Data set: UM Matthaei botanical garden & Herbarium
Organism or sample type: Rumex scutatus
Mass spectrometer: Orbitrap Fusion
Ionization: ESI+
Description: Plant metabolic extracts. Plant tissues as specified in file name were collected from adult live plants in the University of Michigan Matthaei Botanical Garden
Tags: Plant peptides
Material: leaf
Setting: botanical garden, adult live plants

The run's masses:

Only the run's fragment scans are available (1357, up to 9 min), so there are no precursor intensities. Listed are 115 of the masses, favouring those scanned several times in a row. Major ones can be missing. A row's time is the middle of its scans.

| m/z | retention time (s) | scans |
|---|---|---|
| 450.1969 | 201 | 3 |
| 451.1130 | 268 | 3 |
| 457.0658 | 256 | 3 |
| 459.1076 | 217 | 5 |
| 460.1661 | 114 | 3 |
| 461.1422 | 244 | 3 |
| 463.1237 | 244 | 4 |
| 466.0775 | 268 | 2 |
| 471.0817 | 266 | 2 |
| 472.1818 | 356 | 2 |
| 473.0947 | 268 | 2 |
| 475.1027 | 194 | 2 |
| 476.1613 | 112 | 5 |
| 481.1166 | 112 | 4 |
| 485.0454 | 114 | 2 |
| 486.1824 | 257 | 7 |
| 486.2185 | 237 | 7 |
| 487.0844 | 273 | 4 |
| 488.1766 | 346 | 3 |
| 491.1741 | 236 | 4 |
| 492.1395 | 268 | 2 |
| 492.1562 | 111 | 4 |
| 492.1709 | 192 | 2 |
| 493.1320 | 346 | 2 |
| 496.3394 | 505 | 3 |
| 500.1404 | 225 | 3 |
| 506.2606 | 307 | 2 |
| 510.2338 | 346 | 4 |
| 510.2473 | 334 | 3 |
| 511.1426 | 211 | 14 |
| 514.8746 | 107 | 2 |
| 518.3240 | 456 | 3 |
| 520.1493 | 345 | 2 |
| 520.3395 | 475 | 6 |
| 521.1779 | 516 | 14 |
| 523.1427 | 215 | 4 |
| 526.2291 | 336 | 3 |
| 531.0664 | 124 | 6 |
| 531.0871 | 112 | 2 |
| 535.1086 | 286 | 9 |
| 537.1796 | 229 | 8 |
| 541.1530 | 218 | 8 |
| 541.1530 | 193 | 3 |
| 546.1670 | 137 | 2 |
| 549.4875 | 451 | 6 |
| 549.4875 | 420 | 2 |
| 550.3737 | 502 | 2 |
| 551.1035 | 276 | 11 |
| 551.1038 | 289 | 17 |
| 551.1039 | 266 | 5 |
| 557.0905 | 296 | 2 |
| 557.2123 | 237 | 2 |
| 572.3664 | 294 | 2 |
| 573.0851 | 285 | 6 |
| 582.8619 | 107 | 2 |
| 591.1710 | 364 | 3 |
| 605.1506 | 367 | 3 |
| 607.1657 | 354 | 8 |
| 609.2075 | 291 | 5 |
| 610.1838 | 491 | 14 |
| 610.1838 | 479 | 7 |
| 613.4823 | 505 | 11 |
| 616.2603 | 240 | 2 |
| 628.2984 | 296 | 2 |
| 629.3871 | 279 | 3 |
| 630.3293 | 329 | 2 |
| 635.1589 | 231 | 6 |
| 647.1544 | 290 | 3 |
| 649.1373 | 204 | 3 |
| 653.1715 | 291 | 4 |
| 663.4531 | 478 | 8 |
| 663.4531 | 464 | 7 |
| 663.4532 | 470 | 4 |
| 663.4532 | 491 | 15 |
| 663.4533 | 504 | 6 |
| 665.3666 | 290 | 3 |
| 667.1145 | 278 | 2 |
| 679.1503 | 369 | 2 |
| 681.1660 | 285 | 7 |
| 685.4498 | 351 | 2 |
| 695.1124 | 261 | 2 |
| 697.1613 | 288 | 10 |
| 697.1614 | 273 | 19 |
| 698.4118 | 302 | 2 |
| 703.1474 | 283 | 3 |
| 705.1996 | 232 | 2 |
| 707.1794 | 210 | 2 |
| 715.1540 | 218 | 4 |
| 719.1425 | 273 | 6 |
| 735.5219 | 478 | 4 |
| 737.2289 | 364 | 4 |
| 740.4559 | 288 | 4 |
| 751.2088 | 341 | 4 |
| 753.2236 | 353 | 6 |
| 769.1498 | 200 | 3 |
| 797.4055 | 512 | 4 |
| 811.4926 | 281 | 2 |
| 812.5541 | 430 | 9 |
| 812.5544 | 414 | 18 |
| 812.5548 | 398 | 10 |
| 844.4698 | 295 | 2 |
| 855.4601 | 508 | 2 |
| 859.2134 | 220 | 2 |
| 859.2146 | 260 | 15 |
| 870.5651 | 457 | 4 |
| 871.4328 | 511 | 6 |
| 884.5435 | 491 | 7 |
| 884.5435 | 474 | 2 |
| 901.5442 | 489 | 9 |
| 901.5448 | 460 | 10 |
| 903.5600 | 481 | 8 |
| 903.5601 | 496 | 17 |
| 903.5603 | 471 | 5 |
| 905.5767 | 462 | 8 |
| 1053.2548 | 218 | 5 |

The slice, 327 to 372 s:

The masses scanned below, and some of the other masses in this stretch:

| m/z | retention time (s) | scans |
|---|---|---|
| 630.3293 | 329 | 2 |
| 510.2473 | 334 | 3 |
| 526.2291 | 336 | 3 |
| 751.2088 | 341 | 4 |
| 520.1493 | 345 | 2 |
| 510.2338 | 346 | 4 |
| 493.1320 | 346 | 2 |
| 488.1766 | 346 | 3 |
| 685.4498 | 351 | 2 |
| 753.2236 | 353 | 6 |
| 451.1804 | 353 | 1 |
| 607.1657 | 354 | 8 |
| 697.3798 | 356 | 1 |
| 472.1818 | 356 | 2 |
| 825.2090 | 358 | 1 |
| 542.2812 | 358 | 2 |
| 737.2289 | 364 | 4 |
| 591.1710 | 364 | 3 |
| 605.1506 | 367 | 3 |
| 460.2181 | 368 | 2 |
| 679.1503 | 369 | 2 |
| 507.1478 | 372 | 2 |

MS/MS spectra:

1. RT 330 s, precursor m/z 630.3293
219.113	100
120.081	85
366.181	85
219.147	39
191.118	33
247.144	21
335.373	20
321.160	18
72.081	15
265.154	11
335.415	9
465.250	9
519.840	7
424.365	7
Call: C35H44N5O6+; most likely C35H43N5O6 as [M+H]+. No structure assigned.
Ranked candidates for C35H43N5O6 [M+H]+: 0.10 CC(NC(=O)C(N)Cc1ccccc1)C(=O)NC(Cc1ccccc1)C(=O)NC(C(=O)NC(Cc1ccccc1)C(=O)O)C(C)C (in silico); 0.03 CC(N)C(=O)NC(Cc1ccccc1)C(=O)NC(Cc1ccccc1)C(=O)NC(C(=O)NC(Cc1ccccc1)C(=O)O)C(C)C (in silico); 0.87 other
Peaks: m/z 72.081 C4H10N+; m/z 120.081 C8H10N+; m/z 191.118 C11H15N2O+; m/z 219.113 C12H15N2O2+; m/z 247.144 C14H19N2O2+; m/z 265.154 C14H21N2O3+; m/z 321.160 C20H21N2O2+; m/z 366.181 C21H24N3O3+; m/z 465.250 C26H33N4O4+ loss of C9H11NO2

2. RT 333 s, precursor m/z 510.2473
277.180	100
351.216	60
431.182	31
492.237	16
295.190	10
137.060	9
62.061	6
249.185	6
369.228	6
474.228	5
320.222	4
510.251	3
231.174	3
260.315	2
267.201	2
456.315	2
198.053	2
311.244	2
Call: Formula candidates: C27H37NNaO7+, score 0.31. Mass differences fit H2O to 492.237. Small ions: 62.061 C2H8NO+.

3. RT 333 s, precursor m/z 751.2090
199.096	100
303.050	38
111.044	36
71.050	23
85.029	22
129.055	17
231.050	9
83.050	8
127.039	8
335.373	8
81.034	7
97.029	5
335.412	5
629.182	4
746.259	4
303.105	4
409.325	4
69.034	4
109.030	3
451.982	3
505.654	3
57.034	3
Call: Tentative composition C34H39O19+. Class: Flavonoids.
Peaks: m/z 71.050 C4H7O+; m/z 81.034 C5H5O+; m/z 83.050 C5H7O+; m/z 85.029 C4H5O2+; m/z 97.029 C5H5O2+; m/z 111.044 C6H7O2+; m/z 127.039 C6H7O3+; m/z 129.055 C6H9O3+; m/z 199.096 C10H15O4+; m/z 231.050 C9H11O7+; m/z 303.050 C15H11O7+

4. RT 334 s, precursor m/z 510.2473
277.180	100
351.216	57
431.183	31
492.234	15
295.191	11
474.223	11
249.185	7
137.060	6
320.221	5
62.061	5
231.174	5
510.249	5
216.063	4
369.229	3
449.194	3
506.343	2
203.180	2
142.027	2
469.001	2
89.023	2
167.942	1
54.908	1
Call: Formula candidates: C27H37NNaO7+, score 0.37.

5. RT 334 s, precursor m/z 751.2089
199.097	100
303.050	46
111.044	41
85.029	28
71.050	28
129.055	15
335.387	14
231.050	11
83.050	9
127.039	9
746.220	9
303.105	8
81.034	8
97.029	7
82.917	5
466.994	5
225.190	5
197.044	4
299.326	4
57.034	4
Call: Tentative composition C34H39O19+. Class: Flavonoids.
Peaks: m/z 57.034 C3H5O+; m/z 71.050 C4H7O+; m/z 81.034 C5H5O+; m/z 83.050 C5H7O+; m/z 85.029 C4H5O2+; m/z 97.029 C5H5O2+; m/z 111.044 C6H7O2+; m/z 127.039 C6H7O3+; m/z 129.055 C6H9O3+; m/z 199.097 C10H15O4+; m/z 231.050 C9H11O7+; m/z 303.050 C15H11O7+; m/z 466.994 C14H11O18+

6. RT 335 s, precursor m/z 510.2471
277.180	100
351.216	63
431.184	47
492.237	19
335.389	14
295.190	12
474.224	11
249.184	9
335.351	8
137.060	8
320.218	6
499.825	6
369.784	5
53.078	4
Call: Formula candidates: C27H37NNaO7+, score 0.79. If right, neutral C27H37NO7, [M+Na]+. If C27H37NNaO7+: assigned ions: 492.237 C27H35NNaO6+, 320.218 C17H31NNaO3+, 295.190 C17H27O4+, 277.180 C17H25O3+, 249.184 C14H26NaO2+, 137.060 C8H9O2+. Mass differences fit H2O to 492.237.

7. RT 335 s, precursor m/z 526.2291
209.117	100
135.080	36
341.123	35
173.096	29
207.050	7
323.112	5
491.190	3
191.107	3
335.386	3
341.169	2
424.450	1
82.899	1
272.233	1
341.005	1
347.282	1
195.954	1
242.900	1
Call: C25H36NO11+; most likely C25H32O11 as [M+NH4]+. No structure assigned.
Peaks: m/z 135.080 C9H11O+; m/z 173.096 C12H13O+; m/z 207.050 C7H11O7+; m/z 209.117 C12H17O3+; m/z 323.112 C16H19O7+; m/z 341.123 C16H21O8+ loss of C9H15NO3

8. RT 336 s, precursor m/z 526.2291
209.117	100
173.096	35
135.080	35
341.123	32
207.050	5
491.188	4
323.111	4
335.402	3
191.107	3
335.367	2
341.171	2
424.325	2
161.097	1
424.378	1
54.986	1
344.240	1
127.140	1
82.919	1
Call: C25H36NO11+; most likely C25H32O11 as [M+NH4]+. No structure assigned.
Peaks: m/z 135.080 C9H11O+; m/z 173.096 C12H13O+; m/z 207.050 C7H11O7+; m/z 209.117 C12H17O3+; m/z 341.123 C16H21O8+ loss of C9H15NO3

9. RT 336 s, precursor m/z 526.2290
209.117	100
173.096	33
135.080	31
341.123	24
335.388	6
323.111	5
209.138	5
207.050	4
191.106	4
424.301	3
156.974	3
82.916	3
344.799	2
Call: C25H36NO11+; most likely C25H32O11 as [M+NH4]+. No structure assigned.
Peaks: m/z 135.080 C9H11O+; m/z 173.096 C12H13O+; m/z 207.050 C7H11O7+; m/z 209.117 C12H17O3+; m/z 209.138 C9H21O5+; m/z 323.111 C16H19O7+; m/z 341.123 C16H21O8+ loss of C9H15NO3

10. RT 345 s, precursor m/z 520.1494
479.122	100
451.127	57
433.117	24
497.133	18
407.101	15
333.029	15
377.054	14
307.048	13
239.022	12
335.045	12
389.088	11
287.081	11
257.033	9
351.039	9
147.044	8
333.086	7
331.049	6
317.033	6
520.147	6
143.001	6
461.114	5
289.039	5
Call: Formula candidates: C21H30NO12S+, score 0.50. If C21H30NO12S+: peaks explained: 479.122 C19H27O12S+, 461.114 C19H25O11S+, 451.127 C18H27O11S+, 433.117 C18H25O10S+, 407.101 C16H23O10S+, 389.088 C19H17O9+, 377.054 C14H17O10S+, 351.039 C12H15O10S+, 335.045 C12H15O9S+, 333.086 C10H21O10S+, 333.029 C12H13O9S+, 331.049 C13H15O8S+, 317.033 C12H13O8S+, 307.048 C11H15O8S+, 287.081 C9H19O8S+, 257.033 C7H13O8S+, 239.022 C7H11O7S+, 147.044 C9H7O2+, 143.001 C2H7O5S+.

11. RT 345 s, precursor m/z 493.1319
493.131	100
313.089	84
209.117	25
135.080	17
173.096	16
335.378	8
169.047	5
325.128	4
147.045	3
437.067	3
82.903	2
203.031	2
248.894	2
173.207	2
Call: Tentative composition C21H26NaO12+.
Peaks: m/z 135.080 C9H11O+; m/z 169.047 C6H10NaO4+; m/z 173.096 C12H13O+; m/z 209.117 C12H17O3+; m/z 313.089 C12H18NaO8+ loss of C9H8O4; m/z 493.131 C21H26NaO12+ (precursor)

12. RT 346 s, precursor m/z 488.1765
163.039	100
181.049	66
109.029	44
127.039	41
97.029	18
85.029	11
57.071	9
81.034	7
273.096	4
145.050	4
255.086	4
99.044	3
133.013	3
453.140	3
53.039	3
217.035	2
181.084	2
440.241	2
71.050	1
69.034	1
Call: C21H30NO12+; most likely C21H26O12 as [M+NH4]+. No structure assigned.
Peaks: m/z 57.071 C4H9+; m/z 81.034 C5H5O+; m/z 85.029 C4H5O2+; m/z 97.029 C5H5O2+; m/z 109.029 C6H5O2+; m/z 127.039 C6H7O3+; m/z 163.039 C9H7O3+; m/z 181.049 C9H9O4+

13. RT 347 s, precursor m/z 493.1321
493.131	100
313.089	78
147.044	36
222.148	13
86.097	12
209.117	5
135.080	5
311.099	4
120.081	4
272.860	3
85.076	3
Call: Comes out with scan 12, and the two masses fit one molecule, C21H26O12, as [M+NH4]+ there and [M+Na]+ here. Without that clue: Formula candidates: C18H25N2O14+, score 0.15. Small ions: 86.097 C5H12N+. Commonly read as 86.097 (leucine or isoleucine immonium), though other structures fit.

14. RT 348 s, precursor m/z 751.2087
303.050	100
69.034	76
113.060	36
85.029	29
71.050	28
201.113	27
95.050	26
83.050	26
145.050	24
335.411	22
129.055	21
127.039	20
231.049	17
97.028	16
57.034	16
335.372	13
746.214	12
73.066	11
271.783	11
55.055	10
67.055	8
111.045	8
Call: Tentative composition C34H39O19+.
Peaks: m/z 55.055 C4H7+; m/z 57.034 C3H5O+; m/z 67.055 C5H7+; m/z 69.034 C4H5O+; m/z 71.050 C4H7O+; m/z 73.066 C4H9O+; m/z 83.050 C5H7O+; m/z 85.029 C4H5O2+; m/z 95.050 C6H7O+; m/z 97.028 C5H5O2+; m/z 111.045 C6H7O2+; m/z 113.060 C6H9O2+; m/z 127.039 C6H7O3+; m/z 129.055 C6H9O3+; m/z 145.050 C6H9O4+; m/z 201.113 C10H17O4+; m/z 231.049 C9H11O7+; m/z 303.050 C15H11O7+

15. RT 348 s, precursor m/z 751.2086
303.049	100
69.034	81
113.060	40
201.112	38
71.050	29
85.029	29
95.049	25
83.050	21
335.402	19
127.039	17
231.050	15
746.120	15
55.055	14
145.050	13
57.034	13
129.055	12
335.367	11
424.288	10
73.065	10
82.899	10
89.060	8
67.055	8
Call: Tentative composition C34H39O19+.
Peaks: m/z 55.055 C4H7+; m/z 57.034 C3H5O+; m/z 67.055 C5H7+; m/z 69.034 C4H5O+; m/z 71.050 C4H7O+; m/z 73.065 C4H9O+; m/z 83.050 C5H7O+; m/z 85.029 C4H5O2+; m/z 89.060 C4H9O2+; m/z 95.049 C6H7O+; m/z 113.060 C6H9O2+; m/z 127.039 C6H7O3+; m/z 129.055 C6H9O3+; m/z 145.050 C6H9O4+; m/z 201.112 C10H17O4+; m/z 231.050 C9H11O7+; m/z 303.049 C15H11O7+

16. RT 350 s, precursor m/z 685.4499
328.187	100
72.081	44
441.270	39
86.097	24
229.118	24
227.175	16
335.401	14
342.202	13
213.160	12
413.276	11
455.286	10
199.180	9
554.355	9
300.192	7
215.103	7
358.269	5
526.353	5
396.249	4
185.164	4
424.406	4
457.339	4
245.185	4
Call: C33H61N6O9+; most likely C33H60N6O9 as [M+H]+. No structure assigned. Class: Carboxylic acids and derivatives.
Peaks: m/z 72.081 C4H10N+; m/z 86.097 C5H12N+; m/z 185.164 C10H21N2O+; m/z 199.180 C11H23N2O+; m/z 213.160 C11H21N2O2+; m/z 215.103 C9H15N2O4+; m/z 229.118 C10H17N2O4+; m/z 300.192 C14H26N3O4+; m/z 328.187 C15H26N3O5+; m/z 342.202 C16H28N3O5+; m/z 396.249 C20H34N3O5+; m/z 441.270 C21H37N4O6+; m/z 455.286 C22H39N4O6+; m/z 554.355 C27H48N5O7+ loss of C6H13NO2

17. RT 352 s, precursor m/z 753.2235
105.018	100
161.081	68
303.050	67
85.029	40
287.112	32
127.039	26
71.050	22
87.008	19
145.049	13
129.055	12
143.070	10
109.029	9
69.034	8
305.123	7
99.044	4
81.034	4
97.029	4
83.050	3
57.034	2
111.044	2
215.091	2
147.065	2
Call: Ion formula C34H41O19+; adduct and structure open. Class: Flavonoids.
Peaks: m/z 69.034 C4H5O+; m/z 71.050 C4H7O+; m/z 81.034 C5H5O+; m/z 85.029 C4H5O2+; m/z 87.008 C3H3O3+; m/z 99.044 C5H7O2+; m/z 105.018 C3H5O4+; m/z 109.029 C6H5O2+; m/z 127.039 C6H7O3+; m/z 129.055 C6H9O3+; m/z 143.070 C7H11O3+; m/z 145.049 C6H9O4+; m/z 161.081 C7H13O4+; m/z 287.112 C13H19O7+; m/z 303.050 C15H11O7+; m/z 305.123 C13H21O8+

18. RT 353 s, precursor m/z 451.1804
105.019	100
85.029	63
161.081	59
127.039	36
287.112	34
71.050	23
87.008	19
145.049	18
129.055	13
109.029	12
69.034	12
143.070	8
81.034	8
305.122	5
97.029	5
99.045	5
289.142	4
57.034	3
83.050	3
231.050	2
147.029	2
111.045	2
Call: Tentative composition C19H31O12+.
Peaks: m/z 69.034 C4H5O+; m/z 71.050 C4H7O+; m/z 81.034 C5H5O+; m/z 85.029 C4H5O2+; m/z 87.008 C3H3O3+; m/z 97.029 C5H5O2+; m/z 99.045 C5H7O2+; m/z 105.019 C3H5O4+; m/z 109.029 C6H5O2+; m/z 127.039 C6H7O3+; m/z 129.055 C6H9O3+; m/z 143.070 C7H11O3+; m/z 145.049 C6H9O4+; m/z 161.081 C7H13O4+; m/z 287.112 C13H19O7+ loss of C6H12O5

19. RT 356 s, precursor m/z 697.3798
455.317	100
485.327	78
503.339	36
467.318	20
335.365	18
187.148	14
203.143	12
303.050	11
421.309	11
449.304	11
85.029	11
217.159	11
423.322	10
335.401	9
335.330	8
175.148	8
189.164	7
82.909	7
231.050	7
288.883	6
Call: C36H57O13+; most likely C36H56O13 as [M+H]+. No structure assigned. Class: Steroids and steroid derivatives.
Peaks: m/z 85.029 C4H5O2+; m/z 175.148 C13H19+; m/z 187.148 C14H19+; m/z 189.164 C14H21+; m/z 203.143 C14H19O+; m/z 217.159 C15H21O+; m/z 231.050 C9H11O7+; m/z 303.050 C15H11O7+; m/z 335.330 C23H43O+; m/z 421.309 C29H41O2+; m/z 455.317 C29H43O4+; m/z 467.318 C30H43O4+; m/z 485.327 C30H45O5+; m/z 503.339 C30H47O6+ loss of C6H10O7

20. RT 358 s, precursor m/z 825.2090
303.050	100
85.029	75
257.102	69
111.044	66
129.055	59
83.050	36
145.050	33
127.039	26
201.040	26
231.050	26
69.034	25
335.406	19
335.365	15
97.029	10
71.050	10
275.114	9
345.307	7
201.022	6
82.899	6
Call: Tentative composition C36H41O22+. Class: Flavonoids.
Peaks: m/z 69.034 C4H5O+; m/z 71.050 C4H7O+; m/z 83.050 C5H7O+; m/z 85.029 C4H5O2+; m/z 97.029 C5H5O2+; m/z 111.044 C6H7O2+; m/z 127.039 C6H7O3+; m/z 129.055 C6H9O3+; m/z 145.050 C6H9O4+; m/z 201.040 C8H9O6+; m/z 231.050 C9H11O7+; m/z 257.102 C12H17O6+; m/z 275.114 C12H19O7+; m/z 303.050 C15H11O7+

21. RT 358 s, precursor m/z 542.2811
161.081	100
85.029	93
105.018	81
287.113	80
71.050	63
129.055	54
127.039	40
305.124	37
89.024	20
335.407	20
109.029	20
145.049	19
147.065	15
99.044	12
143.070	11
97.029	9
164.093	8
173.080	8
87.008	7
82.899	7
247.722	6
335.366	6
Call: C23H44NO13+; most likely C23H40O13 as [M+NH4]+. No structure assigned.
Peaks: m/z 71.050 C4H7O+; m/z 85.029 C4H5O2+; m/z 87.008 C3H3O3+; m/z 89.024 C3H5O3+; m/z 97.029 C5H5O2+; m/z 99.044 C5H7O2+; m/z 105.018 C3H5O4+; m/z 109.029 C6H5O2+; m/z 127.039 C6H7O3+; m/z 129.055 C6H9O3+; m/z 143.070 C7H11O3+; m/z 145.049 C6H9O4+; m/z 147.065 C6H11O4+; m/z 161.081 C7H13O4+; m/z 164.093 C6H14NO4+; m/z 173.080 C8H13O4+; m/z 287.113 C13H19O7+; m/z 305.124 C13H21O8+

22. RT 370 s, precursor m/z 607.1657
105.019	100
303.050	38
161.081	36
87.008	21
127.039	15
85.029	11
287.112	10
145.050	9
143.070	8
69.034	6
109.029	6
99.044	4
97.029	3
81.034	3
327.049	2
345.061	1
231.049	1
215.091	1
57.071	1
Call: Ion formula C28H31O15+; adduct and structure open. Class: Flavonoids.
Peaks: m/z 69.034 C4H5O+; m/z 85.029 C4H5O2+; m/z 87.008 C3H3O3+; m/z 105.019 C3H5O4+; m/z 109.029 C6H5O2+; m/z 127.039 C6H7O3+; m/z 143.070 C7H11O3+; m/z 145.050 C6H9O4+; m/z 161.081 C7H13O4+; m/z 287.112 C13H19O7+; m/z 303.050 C15H11O7+

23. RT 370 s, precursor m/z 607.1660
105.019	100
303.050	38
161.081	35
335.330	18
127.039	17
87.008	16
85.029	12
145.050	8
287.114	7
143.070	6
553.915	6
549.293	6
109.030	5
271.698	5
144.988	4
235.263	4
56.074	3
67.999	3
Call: C28H31O15+; most likely C28H30O15 as [M+H]+. No structure assigned. Class: Flavonoids.
Ranked candidates for C28H30O15 [M+H]+: 0.12 CCCCOC(=O)CC(=O)OCC1OC(Oc2c(-c3ccc(O)c(O)c3)oc3cc(O)cc(O)c3c2=O)C(O)C(O)C1O (in silico); 0.88 other
Peaks: m/z 85.029 C4H5O2+; m/z 87.008 C3H3O3+; m/z 105.019 C3H5O4+; m/z 127.039 C6H7O3+; m/z 143.070 C7H11O3+; m/z 145.050 C6H9O4+; m/z 161.081 C7H13O4+; m/z 287.114 C13H19O7+; m/z 303.050 C15H11O7+

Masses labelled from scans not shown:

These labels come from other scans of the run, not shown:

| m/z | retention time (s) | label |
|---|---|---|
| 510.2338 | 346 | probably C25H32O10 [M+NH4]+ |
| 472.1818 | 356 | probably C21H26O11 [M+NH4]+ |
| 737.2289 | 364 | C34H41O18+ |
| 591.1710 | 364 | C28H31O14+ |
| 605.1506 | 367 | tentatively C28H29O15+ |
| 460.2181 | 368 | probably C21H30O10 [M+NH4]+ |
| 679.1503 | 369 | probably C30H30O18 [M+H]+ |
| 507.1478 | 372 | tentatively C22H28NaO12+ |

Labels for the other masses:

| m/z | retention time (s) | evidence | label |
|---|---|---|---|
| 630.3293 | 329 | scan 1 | probably C35H43N5O6 [M+H]+ |
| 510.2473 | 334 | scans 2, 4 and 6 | no label |
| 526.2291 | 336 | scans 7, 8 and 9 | probably C25H32O11 [M+NH4]+ |
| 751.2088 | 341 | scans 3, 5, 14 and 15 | tentatively C34H39O19+ |
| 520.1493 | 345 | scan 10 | no label |
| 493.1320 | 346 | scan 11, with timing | probably [M+Na]+ of the molecule that gives 488.1766 (C21H26O12) |
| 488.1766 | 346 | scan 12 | probably C21H26O12 [M+NH4]+ |
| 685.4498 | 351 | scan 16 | probably C33H60N6O9 [M+H]+ |
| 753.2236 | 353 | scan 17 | C34H41O19+ |
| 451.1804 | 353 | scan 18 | tentatively C19H31O12+ |
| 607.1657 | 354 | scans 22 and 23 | probably C28H30O15 [M+H]+ |
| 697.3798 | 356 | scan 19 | probably C36H56O13 [M+H]+ |
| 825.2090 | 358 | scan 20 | tentatively C36H41O22+ |
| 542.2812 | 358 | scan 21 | probably C23H40O13 [M+NH4]+ |

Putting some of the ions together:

- At 346 s, 2 masses probably come from one molecule, C21H26O12: 488.1766 [M+NH4]+ and 493.1320 [M+Na]+.